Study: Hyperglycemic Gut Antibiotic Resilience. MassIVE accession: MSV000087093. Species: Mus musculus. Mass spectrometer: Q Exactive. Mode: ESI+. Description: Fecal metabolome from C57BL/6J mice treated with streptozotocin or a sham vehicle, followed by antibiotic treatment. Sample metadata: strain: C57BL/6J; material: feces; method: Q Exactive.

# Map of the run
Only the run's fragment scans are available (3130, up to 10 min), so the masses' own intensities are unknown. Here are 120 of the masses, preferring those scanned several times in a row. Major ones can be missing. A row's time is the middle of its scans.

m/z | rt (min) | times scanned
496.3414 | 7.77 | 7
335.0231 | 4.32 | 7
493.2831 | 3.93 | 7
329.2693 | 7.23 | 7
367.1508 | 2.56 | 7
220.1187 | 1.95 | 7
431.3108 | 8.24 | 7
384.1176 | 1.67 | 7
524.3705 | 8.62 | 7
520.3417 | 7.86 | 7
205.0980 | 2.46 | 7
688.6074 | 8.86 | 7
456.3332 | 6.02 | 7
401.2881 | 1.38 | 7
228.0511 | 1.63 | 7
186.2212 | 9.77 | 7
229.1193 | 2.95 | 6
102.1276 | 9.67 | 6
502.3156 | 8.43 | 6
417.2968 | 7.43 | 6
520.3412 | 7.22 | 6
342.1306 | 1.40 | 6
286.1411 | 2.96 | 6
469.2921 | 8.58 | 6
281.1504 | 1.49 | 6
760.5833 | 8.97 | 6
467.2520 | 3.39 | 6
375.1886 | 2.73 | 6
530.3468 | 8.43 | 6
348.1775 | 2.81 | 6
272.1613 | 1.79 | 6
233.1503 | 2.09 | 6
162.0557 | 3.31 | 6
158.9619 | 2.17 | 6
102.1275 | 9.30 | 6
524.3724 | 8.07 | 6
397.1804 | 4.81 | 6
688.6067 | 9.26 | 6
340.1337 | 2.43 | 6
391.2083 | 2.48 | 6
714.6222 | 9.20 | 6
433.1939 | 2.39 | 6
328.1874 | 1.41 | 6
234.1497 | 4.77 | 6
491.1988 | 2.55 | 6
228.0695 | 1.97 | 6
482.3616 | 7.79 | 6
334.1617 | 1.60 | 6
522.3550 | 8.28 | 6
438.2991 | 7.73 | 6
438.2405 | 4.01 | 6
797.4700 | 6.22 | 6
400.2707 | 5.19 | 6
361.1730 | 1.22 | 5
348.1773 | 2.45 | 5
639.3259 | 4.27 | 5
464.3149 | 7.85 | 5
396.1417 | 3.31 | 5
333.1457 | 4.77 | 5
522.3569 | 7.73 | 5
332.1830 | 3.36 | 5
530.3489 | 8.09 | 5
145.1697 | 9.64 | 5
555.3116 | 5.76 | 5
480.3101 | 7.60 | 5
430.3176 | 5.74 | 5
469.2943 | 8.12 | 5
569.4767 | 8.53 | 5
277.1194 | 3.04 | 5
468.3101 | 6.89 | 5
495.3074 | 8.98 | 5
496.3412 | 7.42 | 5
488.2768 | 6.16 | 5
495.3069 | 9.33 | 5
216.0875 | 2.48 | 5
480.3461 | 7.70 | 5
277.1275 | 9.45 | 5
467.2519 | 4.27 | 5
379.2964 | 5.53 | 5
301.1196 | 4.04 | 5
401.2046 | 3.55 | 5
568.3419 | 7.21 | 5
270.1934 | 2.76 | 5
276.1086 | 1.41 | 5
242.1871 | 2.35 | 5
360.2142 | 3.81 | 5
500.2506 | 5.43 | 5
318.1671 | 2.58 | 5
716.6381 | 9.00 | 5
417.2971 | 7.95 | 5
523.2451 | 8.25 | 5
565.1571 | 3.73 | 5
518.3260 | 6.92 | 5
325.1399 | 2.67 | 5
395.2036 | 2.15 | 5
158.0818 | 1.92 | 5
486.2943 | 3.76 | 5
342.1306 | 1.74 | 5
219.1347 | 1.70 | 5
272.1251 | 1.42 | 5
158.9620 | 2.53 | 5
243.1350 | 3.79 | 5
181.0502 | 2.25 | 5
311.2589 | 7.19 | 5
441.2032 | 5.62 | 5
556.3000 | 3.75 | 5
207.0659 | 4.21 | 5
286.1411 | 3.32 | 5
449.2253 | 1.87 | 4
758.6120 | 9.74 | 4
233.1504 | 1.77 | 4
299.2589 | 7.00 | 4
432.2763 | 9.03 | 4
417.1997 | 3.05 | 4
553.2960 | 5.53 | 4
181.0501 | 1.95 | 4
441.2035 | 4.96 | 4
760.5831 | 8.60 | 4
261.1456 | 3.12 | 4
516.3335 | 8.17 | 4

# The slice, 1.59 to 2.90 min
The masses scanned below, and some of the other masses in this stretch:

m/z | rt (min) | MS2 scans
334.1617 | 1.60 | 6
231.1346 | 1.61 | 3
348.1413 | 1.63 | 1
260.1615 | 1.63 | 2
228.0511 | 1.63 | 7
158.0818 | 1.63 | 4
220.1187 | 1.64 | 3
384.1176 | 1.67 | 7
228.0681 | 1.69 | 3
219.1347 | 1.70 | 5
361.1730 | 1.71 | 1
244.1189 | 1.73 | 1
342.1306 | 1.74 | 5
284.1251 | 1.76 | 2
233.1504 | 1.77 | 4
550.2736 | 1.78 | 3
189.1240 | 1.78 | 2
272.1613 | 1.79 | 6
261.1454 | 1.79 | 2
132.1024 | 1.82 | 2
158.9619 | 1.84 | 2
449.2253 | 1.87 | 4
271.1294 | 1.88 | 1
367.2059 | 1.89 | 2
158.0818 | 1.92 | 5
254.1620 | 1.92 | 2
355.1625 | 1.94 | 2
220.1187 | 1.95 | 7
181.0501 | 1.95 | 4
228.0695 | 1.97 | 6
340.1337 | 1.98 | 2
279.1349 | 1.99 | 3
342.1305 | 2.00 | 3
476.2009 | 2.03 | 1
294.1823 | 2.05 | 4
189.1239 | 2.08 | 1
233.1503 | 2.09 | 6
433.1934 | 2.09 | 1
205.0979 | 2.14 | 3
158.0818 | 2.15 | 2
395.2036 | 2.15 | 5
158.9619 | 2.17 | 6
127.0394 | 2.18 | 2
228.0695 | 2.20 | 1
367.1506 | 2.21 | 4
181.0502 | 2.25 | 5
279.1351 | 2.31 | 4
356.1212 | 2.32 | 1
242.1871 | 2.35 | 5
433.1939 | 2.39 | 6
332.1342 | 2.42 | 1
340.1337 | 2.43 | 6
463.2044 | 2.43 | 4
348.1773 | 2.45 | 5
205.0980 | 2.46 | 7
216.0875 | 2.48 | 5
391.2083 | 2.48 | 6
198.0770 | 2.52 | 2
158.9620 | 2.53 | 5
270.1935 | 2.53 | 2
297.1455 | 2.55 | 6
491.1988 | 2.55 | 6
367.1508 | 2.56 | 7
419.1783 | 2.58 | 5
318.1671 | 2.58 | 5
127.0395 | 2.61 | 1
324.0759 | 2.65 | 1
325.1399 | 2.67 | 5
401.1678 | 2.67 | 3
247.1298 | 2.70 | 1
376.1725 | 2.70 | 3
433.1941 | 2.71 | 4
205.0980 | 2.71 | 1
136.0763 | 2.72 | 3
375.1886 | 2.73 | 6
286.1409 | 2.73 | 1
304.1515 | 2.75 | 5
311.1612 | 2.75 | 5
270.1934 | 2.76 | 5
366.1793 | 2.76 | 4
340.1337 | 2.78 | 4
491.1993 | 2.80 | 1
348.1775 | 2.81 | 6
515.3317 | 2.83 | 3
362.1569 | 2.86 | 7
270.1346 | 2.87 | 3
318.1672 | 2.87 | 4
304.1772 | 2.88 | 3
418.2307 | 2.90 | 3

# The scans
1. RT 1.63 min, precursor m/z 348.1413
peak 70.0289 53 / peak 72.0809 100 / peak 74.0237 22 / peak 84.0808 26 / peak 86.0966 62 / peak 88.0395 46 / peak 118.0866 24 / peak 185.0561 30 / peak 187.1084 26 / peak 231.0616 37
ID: Ion C13H22N3O8+, likely [M+H]+ of C13H21N3O8; structure open.
Peak assignments: 231.0616 = C8H11N2O6+; 187.1084 = C8H15N2O3+; 185.0561 = C7H9N2O4+; 118.0866 = C5H12NO2+; 88.0395 = C3H6NO2+; 86.0966 = C5H12N+; 84.0808 = C5H10N+; 74.0237 = C2H4NO2+; 72.0809 = C4H10N+; 70.0289 = C3H4NO+
Candidates for C13H21N3O8 [M+H]+, with the chance of each: 47% Asp-Asp-Val, CC(C)C(NC(=O)C(CC(=O)O)NC(=O)C(N)CC(=O)O)C(=O)O; 53% none of these

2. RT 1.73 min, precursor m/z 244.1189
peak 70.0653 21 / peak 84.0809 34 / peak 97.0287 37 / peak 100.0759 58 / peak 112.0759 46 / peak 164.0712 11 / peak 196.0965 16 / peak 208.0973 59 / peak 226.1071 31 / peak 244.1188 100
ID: The ion is C11H18NO5+.
Peak assignments: 244.1188 = C11H18NO5+ precursor; 226.1071 = C11H16NO4+; 208.0973 = C11H14NO3+; 196.0965 = C10H14NO3+; 164.0712 = C9H10NO2+; 112.0759 = C6H10NO+; 100.0759 = C5H10NO+; 97.0287 = C5H5O2+; 84.0809 = C5H10N+; 70.0653 = C4H8N+

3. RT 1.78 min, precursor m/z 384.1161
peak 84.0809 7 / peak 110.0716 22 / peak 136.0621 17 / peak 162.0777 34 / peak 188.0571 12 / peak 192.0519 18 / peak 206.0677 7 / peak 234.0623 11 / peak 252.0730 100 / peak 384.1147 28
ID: Tentative: S-N6-succinyladenosine (C14H17N5O8, [M+H]+), O=C(O)CC(Nc1ncnc2c1ncn2C1OC(CO)C(O)C1O)C(=O)O, or a close isomer.
Peak assignments: 384.1147 = C14H18N5O8+ precursor; 252.0730 = C9H10N5O4+; 206.0677 = C8H8N5O2+; 192.0519 = C7H6N5O2+; 188.0571 = C8H6N5O+; 162.0777 = C7H8N5+; 136.0621 = C5H6N5+

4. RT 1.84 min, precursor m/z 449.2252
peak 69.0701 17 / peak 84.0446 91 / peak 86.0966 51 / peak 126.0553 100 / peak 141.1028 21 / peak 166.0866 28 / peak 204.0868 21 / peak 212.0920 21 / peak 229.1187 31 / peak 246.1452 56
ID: Ion C18H33N4O9+, likely [M+H]+ of C18H32N4O9; structure open.
Peak assignments: 246.1452 = C10H20N3O4+; 229.1187 = C10H17N2O4+; 212.0920 = C10H14NO4+; 204.0868 = C8H14NO5+; 166.0866 = C9H12NO2+; 141.1028 = C7H13N2O+; 126.0553 = C6H8NO2+; 86.0966 = C5H12N+; 84.0446 = C4H6NO+; 69.0701 = C5H9+
Candidates for C18H32N4O9 [M+H]+, with the chance of each: 9% CCC(C)C(NC(=O)C(N)CC(=O)NC1OC(CO)C(O)C(O)C1NC(C)=O)C(=O)O (in silico); 3% CC(=O)NC1C(NC(=O)CC(N)C(=O)NC(CC(C)C)C(=O)O)OC(CO)C(O)C1O (in silico); 88% none of these

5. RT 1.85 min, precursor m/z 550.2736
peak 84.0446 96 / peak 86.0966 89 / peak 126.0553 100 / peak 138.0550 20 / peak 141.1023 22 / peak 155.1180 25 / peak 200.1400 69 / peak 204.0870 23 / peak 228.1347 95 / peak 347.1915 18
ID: Ion C22H40N5O11+, likely [M+H]+ of C22H39N5O11; structure open.
Peak assignments: 347.1915 = C14H27N4O6+; 228.1347 = C10H18N3O3+; 204.0870 = C8H14NO5+; 200.1400 = C9H18N3O2+; 155.1180 = C8H15N2O+; 141.1023 = C7H13N2O+; 138.0550 = C7H8NO2+; 126.0553 = C6H8NO2+; 86.0966 = C5H12N+; 84.0446 = C4H6NO+
Candidates for C22H39N5O11 [M+H]+, with the chance of each: 8% CCC(C)C(NC(=O)C(N)CC(=O)NC1OC(CO)C(O)C(O)C1NC(C)=O)C(=O)NC(C(=O)O)C(C)O (in silico); 3% CCC(C)C(NC(=O)C(N)CC(N)=O)C(=O)NC(C(=O)O)C(C)OC1OC(CO)C(O)C(O)C1NC(C)=O (in silico); 89% none of these

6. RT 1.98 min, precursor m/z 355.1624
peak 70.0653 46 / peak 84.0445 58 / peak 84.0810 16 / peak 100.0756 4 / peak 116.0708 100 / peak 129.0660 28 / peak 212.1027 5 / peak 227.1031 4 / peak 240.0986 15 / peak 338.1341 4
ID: Ion C15H23N4O6+, likely [M+H]+ of C15H22N4O6; structure open.
Peak assignments: 240.0986 = C10H14N3O4+; 227.1031 = C10H15N2O4+; 212.1027 = C9H14N3O3+; 129.0660 = C5H9N2O2+; 116.0708 = C5H10NO2+; 84.0810 = C5H10N+; 84.0445 = C4H6NO+; 70.0653 = C4H8N+
Candidates for C15H22N4O6 [M+H]+, with the chance of each: 22% NC(=O)CCC(NC(=O)C1CCC(=O)N1)C(=O)N1CCCC1C(=O)O (in silico); 78% none of these

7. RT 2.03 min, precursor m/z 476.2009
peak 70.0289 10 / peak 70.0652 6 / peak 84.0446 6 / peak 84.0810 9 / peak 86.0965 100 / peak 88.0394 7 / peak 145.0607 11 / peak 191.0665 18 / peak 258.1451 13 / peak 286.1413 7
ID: Ion C18H30N5O10+, likely [M+H]+ of C18H29N5O10; structure open. Class: Polypeptides.
Peak assignments: 286.1413 = C12H20N3O5+; 258.1451 = C11H20N3O4+; 191.0665 = C6H11N2O5+; 145.0607 = C5H9N2O3+; 88.0394 = C3H6NO2+; 86.0965 = C5H12N+; 84.0810 = C5H10N+; 84.0446 = C4H6NO+; 70.0652 = C4H8N+; 70.0289 = C3H4NO+

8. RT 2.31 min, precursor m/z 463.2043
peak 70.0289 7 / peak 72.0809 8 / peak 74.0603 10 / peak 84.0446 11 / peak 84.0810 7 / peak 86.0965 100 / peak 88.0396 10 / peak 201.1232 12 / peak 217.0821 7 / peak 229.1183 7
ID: Ion C18H31N4O10+, likely [M+H]+ of C18H30N4O10; structure open.
Peak assignments: 229.1183 = C10H17N2O4+; 217.0821 = C8H13N2O5+; 201.1232 = C9H17N2O3+; 88.0396 = C3H6NO2+; 86.0965 = C5H12N+; 84.0810 = C5H10N+; 84.0446 = C4H6NO+; 74.0603 = C3H8NO+; 72.0809 = C4H10N+; 70.0289 = C3H4NO+
Candidates for C18H30N4O10 [M+H]+, with the chance of each: 12% Asp-Leu-Thr-Asp, CC(C)CC(NC(=O)C(N)CC(=O)O)C(=O)NC(C(=O)NC(CC(=O)O)C(=O)O)C(C)O; 9% CC(C)CC(N)C(=O)NC(CC(=O)O)C(=O)NC(C(=O)NC(CC(=O)O)C(=O)O)C(C)O (in silico); 79% none of these

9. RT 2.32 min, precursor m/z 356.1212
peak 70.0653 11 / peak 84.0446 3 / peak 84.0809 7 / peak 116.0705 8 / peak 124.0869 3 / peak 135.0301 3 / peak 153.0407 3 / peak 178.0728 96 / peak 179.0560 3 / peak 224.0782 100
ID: Ion C13H18N5O7+, likely [M+H]+ of C13H17N5O7; structure open. Class: Purine nucleosides.
Peak assignments: 224.0782 = C8H10N5O3+; 178.0728 = C7H8N5O+; 116.0705 = C5H10NO2+; 84.0809 = C5H10N+; 70.0653 = C4H8N+
Candidates for C13H17N5O7 [M+H]+, with the chance of each: 39% CC(Nc1nc(O)c2ncn(C3OC(CO)C(O)C3O)c2n1)C(=O)O; 4% CC(C(=O)O)C12N=CN(C3OC(CO)C(O)C3O)C1=NC(=N)NC2=O; 57% none of these

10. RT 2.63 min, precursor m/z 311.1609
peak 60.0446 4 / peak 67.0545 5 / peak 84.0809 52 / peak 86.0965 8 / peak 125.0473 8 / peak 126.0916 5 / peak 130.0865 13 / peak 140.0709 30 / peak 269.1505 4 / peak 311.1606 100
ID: Ion C15H23N2O5+, likely [M+H]+ of C15H22N2O5; structure open. Class: Carboxylic acids and derivatives.
Peak assignments: 311.1606 = C15H23N2O5+ precursor; 269.1505 = C13H21N2O4+; 140.0709 = C7H10NO2+; 130.0865 = C6H12NO2+; 126.0916 = C7H12NO+; 125.0473 = C6H7NO2+•; 86.0965 = C5H12N+; 84.0809 = C5H10N+; 67.0545 = C5H7+; 60.0446 = C2H6NO+
Candidates for C15H22N2O5 [M+H]+, with the chance of each: 7% COc1cn(CCCCC(NC(C)=O)C(=O)O)c(C)cc1=O (in silico); 3% CCc1c(O)c(=O)ccn1CCCCC(NC(C)=O)C(=O)O (in silico); 90% none of these

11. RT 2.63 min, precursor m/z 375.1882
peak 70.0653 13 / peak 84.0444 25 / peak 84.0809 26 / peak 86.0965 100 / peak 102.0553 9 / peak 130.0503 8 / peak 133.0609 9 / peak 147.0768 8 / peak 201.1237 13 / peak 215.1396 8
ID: Ion C15H27N4O7+, likely [M+H]+ of C15H26N4O7; structure open.
Peak assignments: 215.1396 = C10H19N2O3+; 201.1237 = C9H17N2O3+; 147.0768 = C5H11N2O3+; 133.0609 = C4H9N2O3+; 130.0503 = C5H8NO3+; 102.0553 = C4H8NO2+; 86.0965 = C5H12N+; 84.0809 = C5H10N+; 84.0444 = C4H6NO+; 70.0653 = C4H8N+

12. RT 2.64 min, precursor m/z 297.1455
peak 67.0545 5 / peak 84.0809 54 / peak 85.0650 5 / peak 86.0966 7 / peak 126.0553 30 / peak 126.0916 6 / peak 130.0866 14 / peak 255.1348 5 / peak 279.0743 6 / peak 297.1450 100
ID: Ion C14H21N2O5+, likely [M+H]+ of C14H20N2O5; structure open. Class: Carboxylic acids and derivatives.
Peak assignments: 297.1450 = C14H21N2O5+ precursor; 255.1348 = C12H19N2O4+; 130.0866 = C6H12NO2+; 126.0916 = C7H12NO+; 126.0553 = C6H8NO2+; 86.0966 = C5H12N+; 85.0650 = C5H9O+; 84.0809 = C5H10N+; 67.0545 = C5H7+
Candidates for C14H20N2O5 [M+H]+, with the chance of each: 10% CC(=O)NC(CCCCn1cc(O)c(=O)cc1C)C(=O)O (in silico); 7% CC(=O)NC(CCCCn1ccc(=O)c(O)c1C)C(=O)O (in silico); 83% none of these

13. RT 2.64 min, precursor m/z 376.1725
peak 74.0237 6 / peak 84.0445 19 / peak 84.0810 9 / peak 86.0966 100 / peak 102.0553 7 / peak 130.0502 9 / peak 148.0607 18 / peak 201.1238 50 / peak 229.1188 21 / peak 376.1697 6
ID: Ion C15H26N3O8+, likely [M+H]+ of C15H25N3O8; structure open.
Peak assignments: 376.1697 = C15H26N3O8+ precursor; 229.1188 = C10H17N2O4+; 201.1238 = C9H17N2O3+; 148.0607 = C5H10NO4+; 130.0502 = C5H8NO3+; 102.0553 = C4H8NO2+; 86.0966 = C5H12N+; 84.0810 = C5H10N+; 84.0445 = C4H6NO+; 74.0237 = C2H4NO2+
Candidates for C15H25N3O8 [M+H]+, with the chance of each: 7% Asp-Ile-Glu, CCC(C)C(NC(=O)C(N)CC(=O)O)C(=O)NC(CCC(=O)O)C(=O)O; 5% Asp-Leu-Glu, CC(C)CC(NC(=O)C(N)CC(=O)O)C(=O)NC(CCC(=O)O)C(=O)O; 88% none of these

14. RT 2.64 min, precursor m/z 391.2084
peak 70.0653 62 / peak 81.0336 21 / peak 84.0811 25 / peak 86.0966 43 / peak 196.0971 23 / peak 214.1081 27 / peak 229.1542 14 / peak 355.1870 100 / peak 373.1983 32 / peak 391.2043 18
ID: Ion C17H31N2O8+, likely [M+H]+ of C17H30N2O8; structure open.
Peak assignments: 391.2043 = C17H31N2O8+ precursor; 373.1983 = C17H29N2O7+; 355.1870 = C17H27N2O6+; 229.1542 = C11H21N2O3+; 214.1081 = C10H16NO4+; 196.0971 = C10H14NO3+; 86.0966 = C5H12N+; 84.0811 = C5H10N+; 81.0336 = C5H5O+; 70.0653 = C4H8N+
Candidates for C17H30N2O8 [M+H]+, with the chance of each: 6% CC(C)CC(NC(=O)C1CCCN1CC(=O)C(O)C(O)C(O)CO)C(=O)O (in silico); 5% CCC(C)C(NC(=O)C1CCCN1CC(=O)C(O)C(O)C(O)CO)C(=O)O (in silico); 89% none of these

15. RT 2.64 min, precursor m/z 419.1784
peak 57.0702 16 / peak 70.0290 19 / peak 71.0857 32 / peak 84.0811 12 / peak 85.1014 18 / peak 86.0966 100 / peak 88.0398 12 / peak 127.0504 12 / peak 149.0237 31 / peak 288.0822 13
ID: Ion C16H27N4O9+, likely [M+H]+ of C16H26N4O9; structure open. Class: Polypeptides.
Peak assignments: 288.0822 = C10H14N3O7+; 149.0237 = C8H5O3+; 127.0504 = C5H7N2O2+; 88.0398 = C3H6NO2+; 86.0966 = C5H12N+; 85.1014 = C6H13+; 84.0811 = C5H10N+; 71.0857 = C5H11+; 70.0290 = C3H4NO+; 57.0702 = C4H9+

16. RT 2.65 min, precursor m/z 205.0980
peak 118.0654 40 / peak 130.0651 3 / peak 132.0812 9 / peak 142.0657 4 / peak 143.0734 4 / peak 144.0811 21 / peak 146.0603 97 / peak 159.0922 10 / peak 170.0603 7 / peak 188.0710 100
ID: Neutral formula C11H12N2O2 ([M+H]+); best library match Tryptophan, SMILES NC(Cc1c[nH]c2ccccc12)C(=O)O.
Peak assignments: 188.0710 = C11H10NO2+; 170.0603 = C11H8NO+; 159.0922 = C10H11N2+ tryptophan immonium; 146.0603 = C9H8NO+; 144.0811 = C10H10N+; 142.0657 = C10H8N+; 132.0812 = C9H10N+ from *Cc1c[nH]c2ccccc12; 130.0651 = C9H8N+ indolylmethyl (quinolinium); 118.0654 = C8H8N+ from *c1c[nH]c2ccccc12

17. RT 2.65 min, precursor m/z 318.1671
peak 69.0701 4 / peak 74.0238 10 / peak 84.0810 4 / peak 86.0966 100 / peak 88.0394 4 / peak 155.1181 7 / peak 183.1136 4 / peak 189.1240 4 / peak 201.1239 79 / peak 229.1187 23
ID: Ion C13H24N3O6+, likely [M+H]+ of C13H23N3O6; structure open.
Peak assignments: 229.1187 = C10H17N2O4+; 201.1239 = C9H17N2O3+; 155.1181 = C8H15N2O+; 86.0966 = C5H12N+; 74.0238 = C2H4NO2+

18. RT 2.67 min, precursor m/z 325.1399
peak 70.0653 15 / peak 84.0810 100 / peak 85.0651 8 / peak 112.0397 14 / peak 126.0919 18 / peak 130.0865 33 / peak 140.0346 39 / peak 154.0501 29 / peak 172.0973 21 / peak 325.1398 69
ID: Ion C15H21N2O6+; neutral C15H20N2O6, RDBE 7; structure open.
Peak assignments: 325.1398 = C15H21N2O6+ precursor; 172.0973 = C8H14NO3+; 154.0501 = C7H8NO3+; 140.0346 = C6H6NO3+; 130.0865 = C6H12NO2+; 126.0919 = C7H12NO+; 112.0397 = C5H6NO2+; 85.0651 = C5H9O+; 84.0810 = C5H10N+; 70.0653 = C4H8N+

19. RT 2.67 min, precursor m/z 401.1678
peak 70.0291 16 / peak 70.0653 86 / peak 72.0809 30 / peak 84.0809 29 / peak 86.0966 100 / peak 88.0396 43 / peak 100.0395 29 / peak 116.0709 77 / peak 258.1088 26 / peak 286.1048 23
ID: Ion C16H25N4O8+, likely [M+H]+ of C16H24N4O8; structure open.
Peak assignments: 286.1048 = C11H16N3O6+; 258.1088 = C10H16N3O5+; 116.0709 = C5H10NO2+; 100.0395 = C4H6NO2+; 88.0396 = C3H6NO2+; 86.0966 = C5H12N+; 84.0809 = C5H10N+; 72.0809 = C4H10N+; 70.0653 = C4H8N+; 70.0291 = C3H4NO+
Candidates for C16H24N4O8 [M+H]+, with the chance of each: 17% CC(=O)NCC(=O)NC(CC(=O)O)C(=O)NC(C)C(=O)N1CCCC1C(=O)O (in silico); 83% none of these

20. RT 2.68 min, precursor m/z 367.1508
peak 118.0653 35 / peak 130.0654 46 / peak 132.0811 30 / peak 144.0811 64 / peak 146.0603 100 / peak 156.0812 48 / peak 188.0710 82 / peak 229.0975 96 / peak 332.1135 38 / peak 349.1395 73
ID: Level 3: C17H22N2O7 | [M+H]+ | 1-beta-D-Glucopyranosyl-L-tryptophan or isomer | NC(Cc1cn(C2OC(CO)C(O)C(O)C2O)c2ccccc12)C(=O)O.
Peak assignments: 332.1135 = C17H18NO6+; 229.0975 = C13H13N2O2+; 188.0710 = C11H10NO2+; 156.0812 = C11H10N+; 146.0603 = C9H8NO+; 144.0811 = C10H10N+; 132.0811 = C9H10N+; 130.0654 = C9H8N+; 118.0653 = C8H8N+

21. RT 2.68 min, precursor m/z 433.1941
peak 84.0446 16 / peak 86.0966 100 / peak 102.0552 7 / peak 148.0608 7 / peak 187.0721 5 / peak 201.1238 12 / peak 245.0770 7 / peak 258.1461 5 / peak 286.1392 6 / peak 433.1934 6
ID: Ion C17H29N4O9+, likely [M+H]+ of C17H28N4O9; structure open.
Peak assignments: 433.1934 = C17H29N4O9+ precursor; 286.1392 = C12H20N3O5+; 258.1461 = C11H20N3O4+; 245.0770 = C9H13N2O6+; 201.1238 = C9H17N2O3+; 187.0721 = C7H11N2O4+; 148.0608 = C5H10NO4+; 102.0552 = C4H8NO2+; 86.0966 = C5H12N+; 84.0446 = C4H6NO+

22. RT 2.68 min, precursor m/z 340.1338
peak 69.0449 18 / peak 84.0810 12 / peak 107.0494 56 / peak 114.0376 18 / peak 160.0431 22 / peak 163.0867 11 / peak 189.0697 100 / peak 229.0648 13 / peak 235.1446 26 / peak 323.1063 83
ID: The ion is C15H22N3O4S+.
Peak assignments: 323.1063 = C15H19N2O4S+; 235.1446 = C13H19N2O2+; 229.0648 = C9H13N2O3S+; 189.0697 = C7H13N2O2S+; 163.0867 = C9H11N2O+; 160.0431 = C6H10NO2S+; 114.0376 = C5H8NS+; 107.0494 = C7H7O+; 84.0810 = C5H10N+; 69.0449 = C3H5N2+

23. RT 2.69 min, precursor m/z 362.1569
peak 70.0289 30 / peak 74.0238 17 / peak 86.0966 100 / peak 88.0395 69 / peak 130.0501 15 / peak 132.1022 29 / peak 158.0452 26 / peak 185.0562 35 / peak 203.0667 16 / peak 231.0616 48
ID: Ion C14H24N3O8+, likely [M+H]+ of C14H23N3O8; structure open.
Peak assignments: 231.0616 = C8H11N2O6+; 203.0667 = C7H11N2O5+; 185.0562 = C7H9N2O4+; 158.0452 = C6H8NO4+; 132.1022 = C6H14NO2+; 130.0501 = C5H8NO3+; 88.0395 = C3H6NO2+; 86.0966 = C5H12N+; 74.0238 = C2H4NO2+; 70.0289 = C3H4NO+
Candidates for C14H23N3O8 [M+H]+, with the chance of each: 12% Asp-Asp-Ile, CCC(C)C(NC(=O)C(CC(=O)O)NC(=O)C(N)CC(=O)O)C(=O)O; 11% Asp-Asp-Leu, CC(C)CC(NC(=O)C(CC(=O)O)NC(=O)C(N)CC(=O)O)C(=O)O; 77% none of these

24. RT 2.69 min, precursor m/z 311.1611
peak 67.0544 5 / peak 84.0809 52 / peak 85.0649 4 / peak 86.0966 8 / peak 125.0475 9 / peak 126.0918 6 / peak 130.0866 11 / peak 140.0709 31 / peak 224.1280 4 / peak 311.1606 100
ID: Ion C15H23N2O5+, likely [M+H]+ of C15H22N2O5; structure open.
Peak assignments: 311.1606 = C15H23N2O5+ precursor; 224.1280 = C12H18NO3+; 140.0709 = C7H10NO2+; 130.0866 = C6H12NO2+; 126.0918 = C7H12NO+; 125.0475 = C6H7NO2+•; 86.0966 = C5H12N+; 85.0649 = C5H9O+; 84.0809 = C5H10N+; 67.0544 = C5H7+
Candidates for C15H22N2O5 [M+H]+, with the chance of each: 7% COc1cn(CCCCC(NC(C)=O)C(=O)O)c(C)cc1=O (in silico); 3% CCc1c(O)c(=O)ccn1CCCCC(NC(C)=O)C(=O)O (in silico); 90% none of these

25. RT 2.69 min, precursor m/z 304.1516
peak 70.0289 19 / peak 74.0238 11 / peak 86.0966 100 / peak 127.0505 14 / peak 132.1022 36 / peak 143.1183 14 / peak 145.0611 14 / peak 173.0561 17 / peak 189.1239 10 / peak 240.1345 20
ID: Ion C12H22N3O6+, likely [M+H]+ of C12H21N3O6; structure open.
Peak assignments: 240.1345 = C11H18N3O3+; 189.1239 = C8H17N2O3+; 173.0561 = C6H9N2O4+; 145.0611 = C5H9N2O3+; 143.1183 = C7H15N2O+; 132.1022 = C6H14NO2+; 127.0505 = C5H7N2O2+; 86.0966 = C5H12N+; 74.0238 = C2H4NO2+; 70.0289 = C3H4NO+

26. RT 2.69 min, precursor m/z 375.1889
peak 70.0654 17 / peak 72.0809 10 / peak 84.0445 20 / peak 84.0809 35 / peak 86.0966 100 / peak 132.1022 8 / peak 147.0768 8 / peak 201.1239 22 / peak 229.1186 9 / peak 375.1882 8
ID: Ion C15H27N4O7+, likely [M+H]+ of C15H26N4O7; structure open.
Peak assignments: 375.1882 = C15H27N4O7+ precursor; 229.1186 = C10H17N2O4+; 201.1239 = C9H17N2O3+; 147.0768 = C5H11N2O3+; 132.1022 = C6H14NO2+; 86.0966 = C5H12N+; 84.0809 = C5H10N+; 84.0445 = C4H6NO+; 72.0809 = C4H10N+; 70.0654 = C4H8N+

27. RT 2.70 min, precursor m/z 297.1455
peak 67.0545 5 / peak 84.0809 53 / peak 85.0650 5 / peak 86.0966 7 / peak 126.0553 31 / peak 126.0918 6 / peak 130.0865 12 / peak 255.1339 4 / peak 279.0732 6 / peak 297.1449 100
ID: Ion C14H21N2O5+, likely [M+H]+ of C14H20N2O5; structure open.
Peak assignments: 297.1449 = C14H21N2O5+ precursor; 255.1339 = C12H19N2O4+; 130.0865 = C6H12NO2+; 126.0918 = C7H12NO+; 126.0553 = C6H8NO2+; 86.0966 = C5H12N+; 85.0650 = C5H9O+; 84.0809 = C5H10N+; 67.0545 = C5H7+
Candidates for C14H20N2O5 [M+H]+, with the chance of each: 10% CC(=O)NC(CCCCn1cc(O)c(=O)cc1C)C(=O)O (in silico); 7% CC(=O)NC(CCCCn1ccc(=O)c(O)c1C)C(=O)O (in silico); 83% none of these

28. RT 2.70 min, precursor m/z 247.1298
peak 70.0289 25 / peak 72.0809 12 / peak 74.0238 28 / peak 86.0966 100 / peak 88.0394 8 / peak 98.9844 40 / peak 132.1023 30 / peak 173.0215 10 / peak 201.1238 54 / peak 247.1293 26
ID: Ion C10H19N2O5+, likely [M+H]+ of C10H18N2O5; structure open.
Peak assignments: 247.1293 = C10H19N2O5+ precursor; 201.1238 = C9H17N2O3+; 132.1023 = C6H14NO2+; 88.0394 = C3H6NO2+; 86.0966 = C5H12N+; 74.0238 = C2H4NO2+; 72.0809 = C4H10N+; 70.0289 = C3H4NO+
Candidates for C10H18N2O5 [M+H]+, with the chance of each: 43% beta-Aspartylleucine, CC(C)CC(NC(=O)CC(N)C(=O)O)C(=O)O; 3% Asp-Ile, CCC(C)C(NC(=O)C(N)CC(=O)O)C(=O)O; 54% none of these

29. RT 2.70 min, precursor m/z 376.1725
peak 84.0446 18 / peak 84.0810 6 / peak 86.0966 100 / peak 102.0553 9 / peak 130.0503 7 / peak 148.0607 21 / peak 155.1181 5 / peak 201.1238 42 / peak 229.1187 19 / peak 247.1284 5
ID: Ion C15H26N3O8+, likely [M+H]+ of C15H25N3O8; structure open.
Peak assignments: 247.1284 = C10H19N2O5+; 229.1187 = C10H17N2O4+; 201.1238 = C9H17N2O3+; 155.1181 = C8H15N2O+; 148.0607 = C5H10NO4+; 130.0503 = C5H8NO3+; 102.0553 = C4H8NO2+; 86.0966 = C5H12N+; 84.0810 = C5H10N+; 84.0446 = C4H6NO+
Candidates for C15H25N3O8 [M+H]+, with the chance of each: 7% Asp-Ile-Glu, CCC(C)C(NC(=O)C(N)CC(=O)O)C(=O)NC(CCC(=O)O)C(=O)O; 5% Asp-Leu-Glu, CC(C)CC(NC(=O)C(N)CC(=O)O)C(=O)NC(CCC(=O)O)C(=O)O; 88% none of these

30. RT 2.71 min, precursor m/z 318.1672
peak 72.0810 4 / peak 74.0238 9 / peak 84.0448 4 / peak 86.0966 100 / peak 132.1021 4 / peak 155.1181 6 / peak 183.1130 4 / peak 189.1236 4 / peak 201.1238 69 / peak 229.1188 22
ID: Ion C13H24N3O6+, likely [M+H]+ of C13H23N3O6; structure open.
Peak assignments: 229.1188 = C10H17N2O4+; 201.1238 = C9H17N2O3+; 189.1236 = C8H17N2O3+; 155.1181 = C8H15N2O+; 86.0966 = C5H12N+; 84.0448 = C4H6NO+; 74.0238 = C2H4NO2+

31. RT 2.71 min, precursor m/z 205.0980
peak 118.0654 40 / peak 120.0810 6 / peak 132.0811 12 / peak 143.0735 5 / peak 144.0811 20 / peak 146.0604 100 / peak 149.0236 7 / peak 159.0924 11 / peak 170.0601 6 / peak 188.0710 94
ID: [M+H]+ of Tryptophan (C11H12N2O2); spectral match. NC(Cc1c[nH]c2ccccc12)C(=O)O Isomers are not excluded.
Peak assignments: 188.0710 = C11H10NO2+; 170.0601 = C11H8NO+; 159.0924 = C10H11N2+ tryptophan immonium; 146.0604 = C9H8NO+; 144.0811 = C10H10N+; 132.0811 = C9H10N+ from *Cc1c[nH]c2ccccc12; 118.0654 = C8H8N+ from *c1c[nH]c2ccccc12

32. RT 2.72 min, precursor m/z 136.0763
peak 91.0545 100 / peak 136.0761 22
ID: The ion is C8H10NO+. Class: Benzene and substituted derivatives.
Peak assignments: 136.0761 = C8H10NO+ precursor; 91.0545 = C7H7+

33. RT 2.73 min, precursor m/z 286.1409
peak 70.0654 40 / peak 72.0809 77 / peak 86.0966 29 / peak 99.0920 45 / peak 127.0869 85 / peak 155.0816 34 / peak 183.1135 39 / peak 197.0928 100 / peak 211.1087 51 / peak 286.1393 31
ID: Best ion formula, uncertain: C12H20N3O5+.
Peak assignments: 286.1393 = C12H20N3O5+ precursor; 211.1087 = C10H15N2O3+; 197.0928 = C9H13N2O3+; 183.1135 = C9H15N2O2+; 155.0816 = C7H11N2O2+; 127.0869 = C6H11N2O+; 99.0920 = C5H11N2+; 86.0966 = C5H12N+; 72.0809 = C4H10N+; 70.0654 = C4H8N+
Candidates for C12H19N3O5 [M+H]+, with the chance of each: 12% CC(NC(=O)CC1N=C(O)C(C(C)C)N=C1O)C(=O)O (in silico); 88% none of these

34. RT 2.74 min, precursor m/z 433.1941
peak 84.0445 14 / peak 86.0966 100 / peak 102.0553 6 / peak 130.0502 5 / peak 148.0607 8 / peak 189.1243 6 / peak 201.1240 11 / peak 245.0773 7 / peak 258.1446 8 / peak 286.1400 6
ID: Ion C17H29N4O9+, likely [M+H]+ of C17H28N4O9; structure open.
Peak assignments: 286.1400 = C12H20N3O5+; 258.1446 = C11H20N3O4+; 245.0773 = C9H13N2O6+; 201.1240 = C9H17N2O3+; 189.1243 = C8H17N2O3+; 148.0607 = C5H10NO4+; 130.0502 = C5H8NO3+; 102.0553 = C4H8NO2+; 86.0966 = C5H12N+; 84.0445 = C4H6NO+

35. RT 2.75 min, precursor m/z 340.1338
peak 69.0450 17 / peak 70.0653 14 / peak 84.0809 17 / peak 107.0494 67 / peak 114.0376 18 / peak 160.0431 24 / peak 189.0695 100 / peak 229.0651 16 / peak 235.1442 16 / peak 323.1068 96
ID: The ion is C15H22N3O4S+. Class: Carboxylic acids and derivatives.
Peak assignments: 323.1068 = C15H19N2O4S+; 235.1442 = C13H19N2O2+; 229.0651 = C9H13N2O3S+; 189.0695 = C7H13N2O2S+; 160.0431 = C6H10NO2S+; 114.0376 = C5H8NS+; 107.0494 = C7H7O+; 84.0809 = C5H10N+; 70.0653 = C4H8N+; 69.0450 = C3H5N2+

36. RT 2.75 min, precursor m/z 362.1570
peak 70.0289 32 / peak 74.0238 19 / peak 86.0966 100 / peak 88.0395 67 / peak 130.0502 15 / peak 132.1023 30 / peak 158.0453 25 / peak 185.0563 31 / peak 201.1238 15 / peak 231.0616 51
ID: Ion C14H24N3O8+, likely [M+H]+ of C14H23N3O8; structure open.
Peak assignments: 231.0616 = C8H11N2O6+; 201.1238 = C9H17N2O3+; 185.0563 = C7H9N2O4+; 158.0453 = C6H8NO4+; 132.1023 = C6H14NO2+; 130.0502 = C5H8NO3+; 88.0395 = C3H6NO2+; 86.0966 = C5H12N+; 74.0238 = C2H4NO2+; 70.0289 = C3H4NO+
Candidates for C14H23N3O8 [M+H]+, with the chance of each: 12% Asp-Asp-Ile, CCC(C)C(NC(=O)C(CC(=O)O)NC(=O)C(N)CC(=O)O)C(=O)O; 11% Asp-Asp-Leu, CC(C)CC(NC(=O)C(CC(=O)O)NC(=O)C(N)CC(=O)O)C(=O)O; 77% none of these

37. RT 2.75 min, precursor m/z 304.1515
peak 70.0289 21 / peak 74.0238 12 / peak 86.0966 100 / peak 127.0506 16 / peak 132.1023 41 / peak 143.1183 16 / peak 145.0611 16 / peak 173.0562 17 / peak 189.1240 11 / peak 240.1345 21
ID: Ion C12H22N3O6+, likely [M+H]+ of C12H21N3O6; structure open.
Peak assignments: 240.1345 = C11H18N3O3+; 189.1240 = C8H17N2O3+; 173.0562 = C6H9N2O4+; 145.0611 = C5H9N2O3+; 143.1183 = C7H15N2O+; 132.1023 = C6H14NO2+; 127.0506 = C5H7N2O2+; 86.0966 = C5H12N+; 74.0238 = C2H4NO2+; 70.0289 = C3H4NO+

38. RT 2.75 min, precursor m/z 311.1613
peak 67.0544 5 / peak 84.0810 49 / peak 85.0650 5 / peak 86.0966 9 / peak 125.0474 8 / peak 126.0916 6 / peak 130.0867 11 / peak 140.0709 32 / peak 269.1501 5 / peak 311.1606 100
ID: Ion C15H23N2O5+, likely [M+H]+ of C15H22N2O5; structure open. Class: Carboxylic acids and derivatives.
Peak assignments: 311.1606 = C15H23N2O5+ precursor; 269.1501 = C13H21N2O4+; 140.0709 = C7H10NO2+; 130.0867 = C6H12NO2+; 126.0916 = C7H12NO+; 125.0474 = C6H7NO2+•; 86.0966 = C5H12N+; 85.0650 = C5H9O+; 84.0810 = C5H10N+; 67.0544 = C5H7+
Candidates for C15H22N2O5 [M+H]+, with the chance of each: 7% COc1cn(CCCCC(NC(C)=O)C(=O)O)c(C)cc1=O (in silico); 3% CCc1c(O)c(=O)ccn1CCCCC(NC(C)=O)C(=O)O (in silico); 90% none of these

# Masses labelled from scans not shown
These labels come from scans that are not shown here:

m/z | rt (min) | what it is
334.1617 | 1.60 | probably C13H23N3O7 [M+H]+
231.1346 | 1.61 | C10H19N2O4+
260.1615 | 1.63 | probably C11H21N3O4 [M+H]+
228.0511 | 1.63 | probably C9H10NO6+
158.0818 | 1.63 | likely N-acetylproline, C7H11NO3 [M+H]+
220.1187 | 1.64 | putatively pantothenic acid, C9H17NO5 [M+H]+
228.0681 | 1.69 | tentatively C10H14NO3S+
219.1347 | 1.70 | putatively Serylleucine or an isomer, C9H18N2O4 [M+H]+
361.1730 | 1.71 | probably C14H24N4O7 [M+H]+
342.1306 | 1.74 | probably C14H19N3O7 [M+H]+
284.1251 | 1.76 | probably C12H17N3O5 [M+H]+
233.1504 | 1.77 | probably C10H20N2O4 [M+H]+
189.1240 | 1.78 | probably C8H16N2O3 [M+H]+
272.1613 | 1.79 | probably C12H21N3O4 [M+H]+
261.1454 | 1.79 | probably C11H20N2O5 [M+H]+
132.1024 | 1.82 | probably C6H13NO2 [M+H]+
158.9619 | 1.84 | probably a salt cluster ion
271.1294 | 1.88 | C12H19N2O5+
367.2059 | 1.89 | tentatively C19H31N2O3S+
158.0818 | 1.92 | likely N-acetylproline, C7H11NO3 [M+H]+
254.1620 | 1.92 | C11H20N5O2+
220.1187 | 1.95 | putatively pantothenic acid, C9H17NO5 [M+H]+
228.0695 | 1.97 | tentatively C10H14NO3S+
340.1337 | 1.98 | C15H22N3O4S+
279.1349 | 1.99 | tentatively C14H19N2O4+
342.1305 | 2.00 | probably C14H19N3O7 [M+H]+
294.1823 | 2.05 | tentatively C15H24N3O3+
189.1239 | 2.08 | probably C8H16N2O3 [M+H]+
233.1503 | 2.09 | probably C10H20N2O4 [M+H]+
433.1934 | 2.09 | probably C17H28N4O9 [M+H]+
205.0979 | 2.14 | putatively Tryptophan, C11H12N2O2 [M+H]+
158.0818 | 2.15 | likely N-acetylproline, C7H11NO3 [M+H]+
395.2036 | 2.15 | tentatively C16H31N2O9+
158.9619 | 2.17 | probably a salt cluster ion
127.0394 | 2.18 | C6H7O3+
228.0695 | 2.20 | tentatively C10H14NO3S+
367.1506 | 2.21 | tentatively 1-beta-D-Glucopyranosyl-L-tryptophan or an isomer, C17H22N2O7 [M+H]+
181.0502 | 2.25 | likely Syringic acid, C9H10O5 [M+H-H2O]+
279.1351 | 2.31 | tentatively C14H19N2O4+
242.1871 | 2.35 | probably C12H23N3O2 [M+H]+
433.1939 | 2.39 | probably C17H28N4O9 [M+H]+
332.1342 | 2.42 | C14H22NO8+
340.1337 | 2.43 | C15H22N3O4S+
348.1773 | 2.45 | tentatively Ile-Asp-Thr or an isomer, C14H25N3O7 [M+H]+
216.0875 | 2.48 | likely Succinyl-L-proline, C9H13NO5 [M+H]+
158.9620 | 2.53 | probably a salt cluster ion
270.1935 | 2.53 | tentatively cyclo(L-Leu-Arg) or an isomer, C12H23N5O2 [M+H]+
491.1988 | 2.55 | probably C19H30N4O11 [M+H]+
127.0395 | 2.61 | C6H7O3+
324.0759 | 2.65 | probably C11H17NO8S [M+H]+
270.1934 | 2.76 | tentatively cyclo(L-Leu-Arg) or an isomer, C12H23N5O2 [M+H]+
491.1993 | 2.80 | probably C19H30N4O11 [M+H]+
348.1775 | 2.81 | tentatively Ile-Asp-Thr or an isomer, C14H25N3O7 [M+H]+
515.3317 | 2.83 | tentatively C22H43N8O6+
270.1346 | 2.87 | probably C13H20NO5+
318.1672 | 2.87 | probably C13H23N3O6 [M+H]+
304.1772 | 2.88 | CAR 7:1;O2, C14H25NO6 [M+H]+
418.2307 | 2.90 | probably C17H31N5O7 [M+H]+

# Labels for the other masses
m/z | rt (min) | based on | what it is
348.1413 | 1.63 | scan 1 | probably C13H21N3O8 [M+H]+
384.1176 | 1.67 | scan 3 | tentatively S-N6-succinyladenosine or an isomer, C14H17N5O8 [M+H]+
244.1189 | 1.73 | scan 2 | C11H18NO5+
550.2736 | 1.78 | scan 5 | probably C22H39N5O11 [M+H]+
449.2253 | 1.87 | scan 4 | probably C18H32N4O9 [M+H]+
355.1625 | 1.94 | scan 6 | probably C15H22N4O6 [M+H]+
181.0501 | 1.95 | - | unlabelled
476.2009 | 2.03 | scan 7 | probably C18H29N5O10 [M+H]+
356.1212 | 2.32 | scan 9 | probably C13H17N5O7 [M+H]+
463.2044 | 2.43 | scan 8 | probably C18H30N4O10 [M+H]+
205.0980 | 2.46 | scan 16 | putatively Tryptophan, C11H12N2O2 [M+H]+
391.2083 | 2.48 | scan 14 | probably C17H30N2O8 [M+H]+
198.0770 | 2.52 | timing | probably [M+H-H2O]+ of the molecule that gives 216.0875 (likely Succinyl-L-proline)
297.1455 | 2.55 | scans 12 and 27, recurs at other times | probably C14H20N2O5 [M+H]+ (perhaps background, or a peak's tail)
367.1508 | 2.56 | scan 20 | tentatively 1-beta-D-Glucopyranosyl-L-tryptophan or an isomer, C17H22N2O7 [M+H]+
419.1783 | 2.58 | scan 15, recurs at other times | probably C16H26N4O9 [M+H]+ (perhaps background, or a peak's tail)
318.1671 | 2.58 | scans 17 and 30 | probably C13H23N3O6 [M+H]+
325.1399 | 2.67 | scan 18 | C15H21N2O6+
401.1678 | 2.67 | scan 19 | probably C16H24N4O8 [M+H]+
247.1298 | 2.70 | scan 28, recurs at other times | probably C10H18N2O5 [M+H]+ (perhaps background, or a peak's tail)
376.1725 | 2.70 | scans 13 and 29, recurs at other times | probably C15H25N3O8 [M+H]+ (perhaps background, or a peak's tail)
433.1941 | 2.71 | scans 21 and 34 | probably C17H28N4O9 [M+H]+
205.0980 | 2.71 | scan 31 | putatively Tryptophan, C11H12N2O2 [M+H]+
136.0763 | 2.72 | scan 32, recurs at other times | C8H10NO+ (perhaps background, or a peak's tail)
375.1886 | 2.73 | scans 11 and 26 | probably C15H26N4O7 [M+H]+
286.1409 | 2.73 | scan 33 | tentatively C12H20N3O5+
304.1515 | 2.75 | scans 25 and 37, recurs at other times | probably C12H21N3O6 [M+H]+ (perhaps background, or a peak's tail)
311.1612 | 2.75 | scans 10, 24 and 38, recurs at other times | probably C15H22N2O5 [M+H]+ (perhaps background, or a peak's tail)
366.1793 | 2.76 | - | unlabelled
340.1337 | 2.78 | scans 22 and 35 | C15H22N3O4S+
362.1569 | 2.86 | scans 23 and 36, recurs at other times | probably C14H23N3O8 [M+H]+ (perhaps background, or a peak's tail)

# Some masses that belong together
- At 2.48 min, 2 masses probably come from one molecule, likely Succinyl-L-proline (C9H13NO5): 216.0875 [M+H]+ and 198.0770 [M+H-H2O]+.